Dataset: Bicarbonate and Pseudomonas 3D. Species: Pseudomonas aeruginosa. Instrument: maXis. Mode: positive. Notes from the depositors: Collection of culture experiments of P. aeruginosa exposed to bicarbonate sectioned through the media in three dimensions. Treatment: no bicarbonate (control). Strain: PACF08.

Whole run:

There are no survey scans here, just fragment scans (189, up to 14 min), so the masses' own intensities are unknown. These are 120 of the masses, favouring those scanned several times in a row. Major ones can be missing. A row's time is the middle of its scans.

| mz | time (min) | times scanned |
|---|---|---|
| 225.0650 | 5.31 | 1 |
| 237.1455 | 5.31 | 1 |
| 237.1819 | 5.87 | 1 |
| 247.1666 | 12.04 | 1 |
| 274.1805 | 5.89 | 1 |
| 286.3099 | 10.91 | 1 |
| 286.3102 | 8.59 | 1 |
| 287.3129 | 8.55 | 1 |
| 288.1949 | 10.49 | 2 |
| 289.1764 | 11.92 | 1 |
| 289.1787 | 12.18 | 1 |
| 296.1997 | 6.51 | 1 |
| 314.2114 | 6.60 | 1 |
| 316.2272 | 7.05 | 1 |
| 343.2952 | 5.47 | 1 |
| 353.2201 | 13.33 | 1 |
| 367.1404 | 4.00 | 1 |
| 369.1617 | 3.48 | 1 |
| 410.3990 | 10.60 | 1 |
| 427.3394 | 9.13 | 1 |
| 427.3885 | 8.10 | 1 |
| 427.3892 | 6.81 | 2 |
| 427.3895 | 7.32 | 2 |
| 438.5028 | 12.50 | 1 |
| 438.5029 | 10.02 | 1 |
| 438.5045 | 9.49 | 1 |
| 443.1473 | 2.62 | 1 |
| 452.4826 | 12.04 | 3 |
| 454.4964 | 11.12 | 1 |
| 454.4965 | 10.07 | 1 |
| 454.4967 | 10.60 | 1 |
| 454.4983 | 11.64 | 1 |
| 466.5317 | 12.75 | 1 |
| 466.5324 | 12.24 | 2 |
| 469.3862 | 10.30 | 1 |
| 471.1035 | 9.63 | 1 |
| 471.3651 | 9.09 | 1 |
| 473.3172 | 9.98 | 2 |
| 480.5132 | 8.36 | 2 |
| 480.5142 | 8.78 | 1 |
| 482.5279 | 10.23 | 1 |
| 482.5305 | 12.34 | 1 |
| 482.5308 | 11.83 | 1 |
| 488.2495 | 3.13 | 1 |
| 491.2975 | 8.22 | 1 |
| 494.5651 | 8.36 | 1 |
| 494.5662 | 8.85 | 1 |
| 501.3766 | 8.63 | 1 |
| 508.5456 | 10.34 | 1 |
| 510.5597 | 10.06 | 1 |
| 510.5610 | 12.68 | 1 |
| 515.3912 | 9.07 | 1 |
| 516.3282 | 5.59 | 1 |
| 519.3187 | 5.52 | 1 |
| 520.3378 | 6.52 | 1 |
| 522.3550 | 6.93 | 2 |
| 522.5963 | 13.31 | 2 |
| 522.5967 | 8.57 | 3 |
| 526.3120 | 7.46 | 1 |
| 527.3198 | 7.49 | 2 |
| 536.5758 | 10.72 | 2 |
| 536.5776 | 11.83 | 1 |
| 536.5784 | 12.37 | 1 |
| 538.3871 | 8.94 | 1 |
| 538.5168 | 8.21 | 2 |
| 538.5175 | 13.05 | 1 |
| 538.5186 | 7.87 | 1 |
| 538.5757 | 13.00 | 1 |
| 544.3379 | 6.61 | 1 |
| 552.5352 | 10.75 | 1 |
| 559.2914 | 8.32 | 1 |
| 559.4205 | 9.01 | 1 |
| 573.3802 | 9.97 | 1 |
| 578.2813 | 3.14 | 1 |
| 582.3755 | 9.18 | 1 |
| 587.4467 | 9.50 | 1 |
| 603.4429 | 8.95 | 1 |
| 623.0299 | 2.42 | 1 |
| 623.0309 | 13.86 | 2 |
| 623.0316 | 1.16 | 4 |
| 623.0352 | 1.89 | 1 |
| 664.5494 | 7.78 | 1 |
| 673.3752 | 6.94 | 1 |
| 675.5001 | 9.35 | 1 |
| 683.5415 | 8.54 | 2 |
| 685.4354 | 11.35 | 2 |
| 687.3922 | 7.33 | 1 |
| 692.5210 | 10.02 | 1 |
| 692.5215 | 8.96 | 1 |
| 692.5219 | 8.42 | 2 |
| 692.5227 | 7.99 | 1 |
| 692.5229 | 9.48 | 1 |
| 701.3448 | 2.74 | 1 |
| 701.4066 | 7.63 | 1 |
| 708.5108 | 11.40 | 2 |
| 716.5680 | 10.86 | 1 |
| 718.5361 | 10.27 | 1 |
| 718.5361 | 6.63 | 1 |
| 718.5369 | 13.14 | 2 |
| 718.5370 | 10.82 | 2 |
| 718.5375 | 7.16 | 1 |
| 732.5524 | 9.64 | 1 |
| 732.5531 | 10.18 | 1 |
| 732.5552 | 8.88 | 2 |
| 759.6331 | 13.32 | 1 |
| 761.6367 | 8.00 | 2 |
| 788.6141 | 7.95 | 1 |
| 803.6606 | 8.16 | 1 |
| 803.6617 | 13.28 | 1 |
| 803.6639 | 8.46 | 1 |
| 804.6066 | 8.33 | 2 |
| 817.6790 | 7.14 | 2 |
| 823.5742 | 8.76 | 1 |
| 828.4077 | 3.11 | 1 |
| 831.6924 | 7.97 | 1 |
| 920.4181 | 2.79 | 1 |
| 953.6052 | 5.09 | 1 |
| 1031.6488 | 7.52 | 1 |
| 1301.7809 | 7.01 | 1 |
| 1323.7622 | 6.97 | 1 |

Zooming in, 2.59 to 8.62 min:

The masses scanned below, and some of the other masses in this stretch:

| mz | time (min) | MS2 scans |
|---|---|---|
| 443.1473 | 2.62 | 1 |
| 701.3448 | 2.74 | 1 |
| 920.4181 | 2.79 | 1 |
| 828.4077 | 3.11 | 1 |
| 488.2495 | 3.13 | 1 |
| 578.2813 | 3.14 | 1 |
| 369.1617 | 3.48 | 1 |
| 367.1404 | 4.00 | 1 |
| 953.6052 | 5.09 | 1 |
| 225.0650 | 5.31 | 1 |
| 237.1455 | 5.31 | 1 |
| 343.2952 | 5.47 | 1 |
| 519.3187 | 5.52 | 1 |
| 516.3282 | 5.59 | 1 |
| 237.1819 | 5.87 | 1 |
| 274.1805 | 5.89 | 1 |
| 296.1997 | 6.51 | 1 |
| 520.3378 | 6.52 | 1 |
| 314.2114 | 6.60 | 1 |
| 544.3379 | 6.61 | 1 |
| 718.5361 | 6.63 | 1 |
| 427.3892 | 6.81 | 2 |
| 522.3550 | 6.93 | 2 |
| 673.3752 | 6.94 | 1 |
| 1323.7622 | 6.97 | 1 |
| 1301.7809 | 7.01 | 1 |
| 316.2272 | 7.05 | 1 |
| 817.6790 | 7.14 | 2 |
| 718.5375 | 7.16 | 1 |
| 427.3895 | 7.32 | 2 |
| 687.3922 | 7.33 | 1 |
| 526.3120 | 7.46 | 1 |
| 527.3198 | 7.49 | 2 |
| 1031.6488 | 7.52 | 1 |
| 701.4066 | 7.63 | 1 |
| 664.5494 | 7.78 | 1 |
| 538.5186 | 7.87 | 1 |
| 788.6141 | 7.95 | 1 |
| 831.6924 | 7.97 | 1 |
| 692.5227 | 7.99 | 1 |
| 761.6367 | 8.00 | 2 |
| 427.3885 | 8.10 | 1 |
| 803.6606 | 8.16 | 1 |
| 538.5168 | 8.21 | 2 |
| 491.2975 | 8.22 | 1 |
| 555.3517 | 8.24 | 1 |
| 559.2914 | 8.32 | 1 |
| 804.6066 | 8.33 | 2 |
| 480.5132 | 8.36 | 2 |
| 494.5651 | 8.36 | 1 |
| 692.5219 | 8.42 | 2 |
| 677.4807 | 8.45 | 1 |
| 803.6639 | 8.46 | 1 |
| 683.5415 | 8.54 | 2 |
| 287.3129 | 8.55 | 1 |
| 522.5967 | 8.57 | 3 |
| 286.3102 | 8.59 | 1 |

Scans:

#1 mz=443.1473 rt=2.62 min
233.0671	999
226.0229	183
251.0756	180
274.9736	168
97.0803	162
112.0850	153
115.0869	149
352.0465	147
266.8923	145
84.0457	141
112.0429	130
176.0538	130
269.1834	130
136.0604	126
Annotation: Tentative composition C26H20N4NaO2+. This ion alone may not settle the call.

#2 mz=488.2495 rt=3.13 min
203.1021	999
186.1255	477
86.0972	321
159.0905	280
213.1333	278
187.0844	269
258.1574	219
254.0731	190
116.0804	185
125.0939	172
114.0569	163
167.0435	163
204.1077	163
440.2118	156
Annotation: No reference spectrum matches. No formula scored well. By mass alone: 116.0804 C4H10N3O+, 86.0972 C5H12N+. Commonly read as 86.0972 (leucine or isoleucine immonium), though other structures fit.

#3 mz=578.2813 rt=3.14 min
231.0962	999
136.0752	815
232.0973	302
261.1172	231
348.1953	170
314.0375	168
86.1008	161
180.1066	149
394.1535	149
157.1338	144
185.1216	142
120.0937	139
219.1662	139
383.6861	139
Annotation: Tentative composition C27H40N5O9+. (p = 0.56).
Assigned peaks: 394.1535 = C13H24N5O9+ | 348.1953 = C23H26NO2+ | 314.0375 = C9H8N5O8+ | 261.1172 = C9H17N4O5+ | 231.0962 = C9H15N2O5+ | 157.1338 = C8H17N2O+ | 136.0752 = C8H10NO+ | 120.0937 = C9H12+•

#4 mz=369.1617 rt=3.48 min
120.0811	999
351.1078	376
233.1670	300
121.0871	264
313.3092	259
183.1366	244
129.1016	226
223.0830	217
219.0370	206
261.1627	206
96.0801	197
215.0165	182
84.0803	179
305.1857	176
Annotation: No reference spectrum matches. No formula scored well. By mass alone: 120.0811 C8H10N+, 84.0803 C5H10N+. Commonly read as 120.0811 (phenylalanine immonium), 84.0803 (lysine or pipecolate immonium), though other structures fit.

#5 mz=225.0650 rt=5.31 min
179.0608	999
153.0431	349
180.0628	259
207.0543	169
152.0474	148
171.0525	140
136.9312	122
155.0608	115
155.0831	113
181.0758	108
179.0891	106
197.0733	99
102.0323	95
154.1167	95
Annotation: [M+H]+ of C13H8N2O2; best candidate, uncertain: phenazine-1-carboxylic acid, O=C(O)c1cccc2nc3ccccc3nc12. (p = 0.56). Likely class: Diazanaphthalenes.
Assigned peaks: 207.0543 = C13H7N2O+ (loss of H2O) | 181.0758 = C12H9N2+ (loss of CO2) | 179.0608 = C12H7N2+ (loss of CH2O2) | 155.0608 = C10H7N2+ (loss of C3H2O2)
Chance of each structure for C13H8N2O2 [M+H]+: phenazine-1-carboxylic acid, O=C(O)c1cccc2nc3ccccc3nc12 (56%) | none of these (44%)

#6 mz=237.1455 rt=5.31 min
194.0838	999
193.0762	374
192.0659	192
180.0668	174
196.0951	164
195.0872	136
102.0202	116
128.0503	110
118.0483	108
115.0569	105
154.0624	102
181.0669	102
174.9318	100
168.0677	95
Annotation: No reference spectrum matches. No formula scored well.

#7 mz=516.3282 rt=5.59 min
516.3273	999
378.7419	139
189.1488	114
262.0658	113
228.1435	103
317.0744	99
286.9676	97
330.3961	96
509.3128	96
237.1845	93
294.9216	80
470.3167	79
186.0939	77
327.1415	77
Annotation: Tentative composition C28H47NNaO6+. This ion alone may not settle the call.

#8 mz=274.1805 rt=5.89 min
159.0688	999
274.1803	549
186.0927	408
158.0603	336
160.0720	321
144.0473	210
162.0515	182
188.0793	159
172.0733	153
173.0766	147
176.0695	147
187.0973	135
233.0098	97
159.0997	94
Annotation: Ion C17H24NO2+, likely [M+H]+ of C17H23NO2; structure open.

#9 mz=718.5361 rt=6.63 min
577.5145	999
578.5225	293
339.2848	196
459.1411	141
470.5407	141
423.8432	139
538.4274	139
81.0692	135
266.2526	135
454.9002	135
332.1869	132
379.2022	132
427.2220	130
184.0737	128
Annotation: Tentative composition C39H77NO8P+.

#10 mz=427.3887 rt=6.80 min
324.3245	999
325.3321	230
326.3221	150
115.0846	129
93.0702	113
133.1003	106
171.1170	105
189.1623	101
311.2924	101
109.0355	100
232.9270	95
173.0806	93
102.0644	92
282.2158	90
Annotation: Tentative composition C25H51N2O3+. This scan alone may not settle the call. (p = 0.72).
Assigned peaks: 324.3245 = C21H42NO+ | 311.2924 = C20H39O2+ | 189.1623 = C14H21+ | 171.1170 = C13H15+ | 133.1003 = C10H13+ | 93.0702 = C7H9+
Chance of each structure for C25H50N2O3 [M+H]+: carboxymethyl-dimethyl-[3-(octadecanoylamino)propyl]azanium, CCCCCCCCCCCCCCCCCC(=O)NCCC[N+](C)(C)CC(=O)[O-] (28%) | CC(C)CCCCCCCCCCCCCCC(=O)NCCC[N+](C)(C)CC(=O)[O-] (7%) | none of these (65%)

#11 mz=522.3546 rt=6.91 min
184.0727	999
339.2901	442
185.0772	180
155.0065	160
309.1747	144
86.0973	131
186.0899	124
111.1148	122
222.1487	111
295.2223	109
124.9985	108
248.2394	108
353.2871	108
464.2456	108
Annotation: Tentative composition C26H53NO7P+. (p = 0.81). Likely class: Glycerophospholipids.
Assigned peaks: 339.2901 = C21H39O3+ | 222.1487 = C13H20NO2+ | 184.0727 = C5H15NO4P+ | 124.9985 = C2H6O4P+ | 86.0973 = C5H12N+

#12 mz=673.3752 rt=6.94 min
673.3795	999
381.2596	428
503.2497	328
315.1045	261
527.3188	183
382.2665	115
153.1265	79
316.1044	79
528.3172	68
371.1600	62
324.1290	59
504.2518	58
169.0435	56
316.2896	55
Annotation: Tentative composition C32H58NaO13+. (p = 0.57). Likely class: Fatty Acyls.
Assigned peaks: 673.3795 = C32H58NaO13+ (precursor) | 527.3188 = C26H48NaO9+ | 503.2497 = C24H39O11+ | 381.2596 = C20H38NaO5+ | 153.1265 = C10H17O+
Chance of each structure for C32H58O13 [M+Na]+: Rha-Rha-C10-C10, CCCCCCCC(CC(=O)O)OC(=O)CC(CCCCCCC)OC1OC(C)C(O)C(O)C1OC1OC(C)C(O)C(O)C1O (38%) | CCCCCCCC(CC(=O)O)OC(=O)CC(CCCCCCC)OC1OC(C)C(O)C(OC2OC(C)C(O)C(O)C2O)C1O (6%) | none of these (56%)

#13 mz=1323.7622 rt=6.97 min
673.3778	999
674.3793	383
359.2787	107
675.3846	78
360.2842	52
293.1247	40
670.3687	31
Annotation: The ion is C64H116NaO26+. This ion alone may not settle the call. Some main peaks are unassigned, so the spectrum may be mixed.

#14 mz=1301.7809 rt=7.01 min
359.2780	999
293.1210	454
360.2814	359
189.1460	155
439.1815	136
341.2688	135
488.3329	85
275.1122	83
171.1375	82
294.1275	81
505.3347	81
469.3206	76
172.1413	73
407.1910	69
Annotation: Ion C64H117O26+, likely [M+H]+ of C64H116O26; structure open. (p = 0.77).
Assigned peaks: 505.3347 = C26H49O9+ | 439.1815 = C18H31O12+ | 407.1910 = C18H31O10+ | 359.2780 = C20H39O5+ | 341.2688 = C20H37O4+ | 293.1210 = C12H21O8+ | 275.1122 = C12H19O7+ | 171.1375 = C10H19O2+

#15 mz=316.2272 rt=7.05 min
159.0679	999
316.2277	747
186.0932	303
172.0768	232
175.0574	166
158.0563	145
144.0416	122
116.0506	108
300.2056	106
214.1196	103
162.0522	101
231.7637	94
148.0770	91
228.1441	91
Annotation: Ion C20H30NO2+, likely [M+H]+ of C20H29NO2; structure open.

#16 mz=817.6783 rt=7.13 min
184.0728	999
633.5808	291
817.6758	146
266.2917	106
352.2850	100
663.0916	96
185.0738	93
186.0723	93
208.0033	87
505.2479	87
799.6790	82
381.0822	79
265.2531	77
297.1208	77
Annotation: Probably PC O-38:2, C46H90NO7P, as [M+NH4]+. (p = 0.74).
Assigned peaks: 817.6758 = C46H94N2O7P+ (precursor) | 352.2850 = C21H38NO3+ | 265.2531 = C18H33O+ | 184.0728 = C5H15NO4P+

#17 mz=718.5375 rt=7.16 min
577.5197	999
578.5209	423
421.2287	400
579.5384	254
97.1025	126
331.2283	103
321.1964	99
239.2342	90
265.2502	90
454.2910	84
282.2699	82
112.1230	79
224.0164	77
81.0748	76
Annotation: The ion is C39H77NO8P+. (p = 0.91). Likely class: Glycerophospholipids. This scan alone may not settle the call.
Assigned peaks: 579.5384 = C37H71O4+ | 577.5197 = C37H69O4+ | 454.2910 = C21H45NO7P+ | 265.2502 = C18H33O+

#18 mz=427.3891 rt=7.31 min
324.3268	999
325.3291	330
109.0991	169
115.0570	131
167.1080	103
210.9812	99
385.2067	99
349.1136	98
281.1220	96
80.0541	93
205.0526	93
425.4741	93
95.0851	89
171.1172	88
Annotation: Ion C25H51N2O3+, likely [M+H]+ of C25H50N2O3; structure open. (p = 0.74).
Assigned peaks: 324.3268 = C21H42NO+ | 171.1172 = C13H15+ | 95.0851 = C7H11+
Chance of each structure for C25H50N2O3 [M+H]+: carboxymethyl-dimethyl-[3-(octadecanoylamino)propyl]azanium, CCCCCCCCCCCCCCCCCC(=O)NCCC[N+](C)(C)CC(=O)[O-] (44%) | CC(C)CCCCCCCCCCCCCCC(=O)NCCC[N+](C)(C)CC(=O)[O-] (11%) | none of these (45%)

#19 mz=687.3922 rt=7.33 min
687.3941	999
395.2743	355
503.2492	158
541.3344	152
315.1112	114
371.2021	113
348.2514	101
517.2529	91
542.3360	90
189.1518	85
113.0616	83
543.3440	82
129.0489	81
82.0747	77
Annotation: Tentative composition C33H60NaO13+.

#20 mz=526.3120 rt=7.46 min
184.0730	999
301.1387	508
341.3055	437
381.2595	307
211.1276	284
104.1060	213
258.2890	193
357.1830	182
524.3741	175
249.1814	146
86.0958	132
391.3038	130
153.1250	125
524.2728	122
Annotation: A weak lead: LPS 18:0, C24H48NO9P, [M+H]+. This scan alone may not settle the call. (p = 0.54).
Assigned peaks: 391.3038 = C21H43O6+ | 341.3055 = C21H41O3+ | 301.1387 = C11H26O7P+ | 184.0730 = C5H15NO4P+ | 104.1060 = C5H14NO+ | 86.0958 = C5H12N+

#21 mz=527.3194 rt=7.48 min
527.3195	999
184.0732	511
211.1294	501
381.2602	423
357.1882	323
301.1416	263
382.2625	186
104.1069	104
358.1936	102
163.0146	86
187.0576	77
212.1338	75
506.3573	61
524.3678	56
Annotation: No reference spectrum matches. No formula scored well. Precursor loses C6H10O4 to 381.2602. By mass alone: 104.1069 C5H14NO+. Commonly read as 104.1069 (choline), though other structures fit.

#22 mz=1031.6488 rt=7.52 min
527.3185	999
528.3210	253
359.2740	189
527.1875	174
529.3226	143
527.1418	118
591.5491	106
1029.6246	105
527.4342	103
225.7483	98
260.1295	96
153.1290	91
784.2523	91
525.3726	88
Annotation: Tentative composition C52H96NaO18+. This scan alone may not settle the call. Some main peaks are unassigned, so the spectrum may be mixed.

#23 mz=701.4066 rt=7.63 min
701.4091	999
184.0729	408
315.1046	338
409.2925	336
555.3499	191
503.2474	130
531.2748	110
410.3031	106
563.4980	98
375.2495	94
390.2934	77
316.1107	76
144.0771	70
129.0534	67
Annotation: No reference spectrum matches. Tentative formulas, best first: C41H54FN4O5+, score 0.30. Precursor loses C6H10O4 to 555.3499.

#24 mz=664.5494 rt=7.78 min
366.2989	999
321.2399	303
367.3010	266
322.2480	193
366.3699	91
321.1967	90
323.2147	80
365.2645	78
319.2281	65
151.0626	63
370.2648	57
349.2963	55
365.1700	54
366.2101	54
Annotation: Tentative composition C40H74NO6+. This scan alone may not settle the call. (p = 0.72).
Assigned peaks: 366.3699 = C24H48NO+ | 366.2989 = C22H40NO3+ | 349.2963 = C19H41O5+ | 322.2480 = C20H34O3+• | 321.2399 = C20H33O3+ | 319.2281 = C20H31O3+

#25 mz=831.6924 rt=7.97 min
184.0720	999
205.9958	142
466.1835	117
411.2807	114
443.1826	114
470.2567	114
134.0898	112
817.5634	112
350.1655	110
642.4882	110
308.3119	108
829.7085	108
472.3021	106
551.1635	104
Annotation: Tentative composition C47H96N2O7P+. This scan alone may not settle the call.

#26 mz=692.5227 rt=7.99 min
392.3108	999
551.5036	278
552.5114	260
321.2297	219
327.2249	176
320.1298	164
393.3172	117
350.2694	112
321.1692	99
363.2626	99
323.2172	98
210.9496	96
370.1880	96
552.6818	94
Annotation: Tentative composition C37H75NO8P+.

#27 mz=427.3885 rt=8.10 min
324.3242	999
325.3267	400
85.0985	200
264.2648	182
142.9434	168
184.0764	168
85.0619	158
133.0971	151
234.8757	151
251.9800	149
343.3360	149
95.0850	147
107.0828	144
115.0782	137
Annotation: Ion C25H51N2O3+, likely [M+H]+ of C25H50N2O3; structure open.

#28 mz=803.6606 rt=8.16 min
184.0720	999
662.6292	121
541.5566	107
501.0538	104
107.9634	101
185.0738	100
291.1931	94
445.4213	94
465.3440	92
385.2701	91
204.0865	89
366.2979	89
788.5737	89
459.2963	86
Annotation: Tentative composition C45H92N2O7P+.
Assigned peaks: 465.3440 = C23H50N2O5P+ | 445.4213 = C27H57O4+ | 366.2979 = C22H40NO3+ | 184.0720 = C5H15NO4P+

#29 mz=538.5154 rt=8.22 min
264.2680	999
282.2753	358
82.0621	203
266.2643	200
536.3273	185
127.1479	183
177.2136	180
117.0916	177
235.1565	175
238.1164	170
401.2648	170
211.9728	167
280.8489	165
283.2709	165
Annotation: Tentative composition C34H68NO3+. This scan alone may not settle the call. Some main peaks are unassigned, so the spectrum may be mixed.

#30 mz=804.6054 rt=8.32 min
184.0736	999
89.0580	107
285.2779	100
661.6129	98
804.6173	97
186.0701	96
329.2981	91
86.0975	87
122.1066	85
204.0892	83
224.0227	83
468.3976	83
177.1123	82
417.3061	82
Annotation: A weak lead: PC 36:1;O, C44H86NO9P, [M+H]+. This scan alone may not settle the call. (p = 0.67).
Assigned peaks: 804.6173 = C44H87NO9P+ (precursor) | 661.6129 = C43H81O4+ | 285.2779 = C18H37O2+ | 184.0736 = C5H15NO4P+ | 86.0975 = C5H12N+

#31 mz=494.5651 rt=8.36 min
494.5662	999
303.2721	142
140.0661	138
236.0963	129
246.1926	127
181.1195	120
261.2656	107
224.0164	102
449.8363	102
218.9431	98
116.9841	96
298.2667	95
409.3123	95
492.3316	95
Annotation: Tentative composition C34H72N+. This scan alone may not settle the call.

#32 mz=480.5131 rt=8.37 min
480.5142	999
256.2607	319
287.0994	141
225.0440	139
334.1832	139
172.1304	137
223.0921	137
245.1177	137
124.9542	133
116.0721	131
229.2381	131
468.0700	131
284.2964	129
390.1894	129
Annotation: Tentative composition C32H66NO+. Some main peaks are unassigned, so the spectrum may be mixed.

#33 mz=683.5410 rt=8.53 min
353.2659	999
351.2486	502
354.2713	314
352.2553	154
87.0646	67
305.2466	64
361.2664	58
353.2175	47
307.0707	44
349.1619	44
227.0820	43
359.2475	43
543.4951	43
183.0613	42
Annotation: Tentative composition C38H76NaO8+. This scan alone may not settle the call. (p = 0.87).
Assigned peaks: 543.4951 = C33H67O5+ | 353.2175 = C16H33O8+ | 351.2486 = C19H36NaO4+ | 183.0613 = C7H12NaO4+

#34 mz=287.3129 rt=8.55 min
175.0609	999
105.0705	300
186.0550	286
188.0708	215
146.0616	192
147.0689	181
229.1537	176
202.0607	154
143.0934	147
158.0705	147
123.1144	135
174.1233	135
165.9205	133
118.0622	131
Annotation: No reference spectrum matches. No formula scored well.

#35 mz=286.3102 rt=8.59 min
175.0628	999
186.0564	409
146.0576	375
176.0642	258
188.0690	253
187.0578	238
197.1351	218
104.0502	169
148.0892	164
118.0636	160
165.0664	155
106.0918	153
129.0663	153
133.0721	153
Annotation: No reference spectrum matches. No formula scored well.

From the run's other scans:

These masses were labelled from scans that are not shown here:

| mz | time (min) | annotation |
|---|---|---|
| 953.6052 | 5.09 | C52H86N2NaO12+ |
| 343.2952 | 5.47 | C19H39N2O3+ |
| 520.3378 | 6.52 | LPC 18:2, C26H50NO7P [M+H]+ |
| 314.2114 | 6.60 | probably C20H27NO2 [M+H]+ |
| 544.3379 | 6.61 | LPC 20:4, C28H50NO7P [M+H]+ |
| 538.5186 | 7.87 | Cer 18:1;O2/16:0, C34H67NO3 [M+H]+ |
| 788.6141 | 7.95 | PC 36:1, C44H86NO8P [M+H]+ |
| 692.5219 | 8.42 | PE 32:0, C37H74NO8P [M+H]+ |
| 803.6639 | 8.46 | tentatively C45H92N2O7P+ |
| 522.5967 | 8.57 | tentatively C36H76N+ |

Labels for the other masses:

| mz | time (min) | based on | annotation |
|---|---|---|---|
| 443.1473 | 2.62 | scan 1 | tentatively C26H20N4NaO2+ |
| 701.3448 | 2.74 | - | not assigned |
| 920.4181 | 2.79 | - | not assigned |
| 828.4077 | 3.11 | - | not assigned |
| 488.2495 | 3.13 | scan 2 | not assigned |
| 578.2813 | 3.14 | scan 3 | tentatively C27H40N5O9+ |
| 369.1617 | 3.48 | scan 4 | not assigned |
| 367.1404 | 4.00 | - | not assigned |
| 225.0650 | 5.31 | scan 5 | tentatively phenazine-1-carboxylic acid, C13H8N2O2 [M+H]+ |
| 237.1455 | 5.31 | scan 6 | not assigned |
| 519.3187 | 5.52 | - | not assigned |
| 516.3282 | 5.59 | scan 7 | tentatively C28H47NNaO6+ |
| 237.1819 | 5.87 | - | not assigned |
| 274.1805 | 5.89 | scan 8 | probably C17H23NO2 [M+H]+ |
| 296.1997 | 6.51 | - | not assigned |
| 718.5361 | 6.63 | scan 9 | tentatively C39H77NO8P+ |
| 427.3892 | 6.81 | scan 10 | tentatively C25H51N2O3+ |
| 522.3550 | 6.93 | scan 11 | tentatively C26H53NO7P+ |
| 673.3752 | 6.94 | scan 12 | tentatively C32H58NaO13+ |
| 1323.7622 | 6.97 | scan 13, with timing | probably [M+Na]+ of the molecule that gives 1301.7809 (C64H116O26) |
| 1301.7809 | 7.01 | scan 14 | probably C64H116O26 [M+H]+ |
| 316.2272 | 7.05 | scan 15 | probably C20H29NO2 [M+H]+ |
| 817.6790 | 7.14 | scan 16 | likely PC O-38:2, C46H90NO7P [M+NH4]+ |
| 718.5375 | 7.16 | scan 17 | probably C39H77NO8P+ |
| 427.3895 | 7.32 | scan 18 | probably C25H50N2O3 [M+H]+ |
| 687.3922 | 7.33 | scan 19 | tentatively C33H60NaO13+ |
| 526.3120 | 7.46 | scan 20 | tentatively LPS 18:0, C24H48NO9P [M+H]+ |
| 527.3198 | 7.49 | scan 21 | not assigned |
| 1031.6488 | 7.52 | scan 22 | tentatively C52H96NaO18+ (the spectrum may be mixed) |
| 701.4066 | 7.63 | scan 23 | not assigned |
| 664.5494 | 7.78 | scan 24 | tentatively C40H74NO6+ |
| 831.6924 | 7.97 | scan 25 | tentatively C47H96N2O7P+ |
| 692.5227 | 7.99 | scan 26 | tentatively C37H75NO8P+ |
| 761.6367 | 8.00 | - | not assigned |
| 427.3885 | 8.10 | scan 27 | probably C25H50N2O3 [M+H]+ |
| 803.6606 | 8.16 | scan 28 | tentatively C45H92N2O7P+ |
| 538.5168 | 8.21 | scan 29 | tentatively C34H68NO3+ (the spectrum may be mixed) |
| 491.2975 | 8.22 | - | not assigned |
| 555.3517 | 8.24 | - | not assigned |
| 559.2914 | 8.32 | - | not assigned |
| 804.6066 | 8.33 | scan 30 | tentatively PC 36:1;O, C44H86NO9P [M+H]+ |
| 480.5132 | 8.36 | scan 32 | tentatively C32H66NO+ (the spectrum may be mixed) |
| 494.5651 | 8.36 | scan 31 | tentatively C34H72N+ |
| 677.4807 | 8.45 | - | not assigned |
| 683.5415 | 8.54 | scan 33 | tentatively C38H76NaO8+ |
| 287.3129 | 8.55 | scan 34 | not assigned |
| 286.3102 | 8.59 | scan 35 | not assigned |

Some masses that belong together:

- At 7.01 min, 2 masses probably come from one molecule, C64H116O26: 1301.7809 [M+H]+ and 1323.7622 [M+Na]+.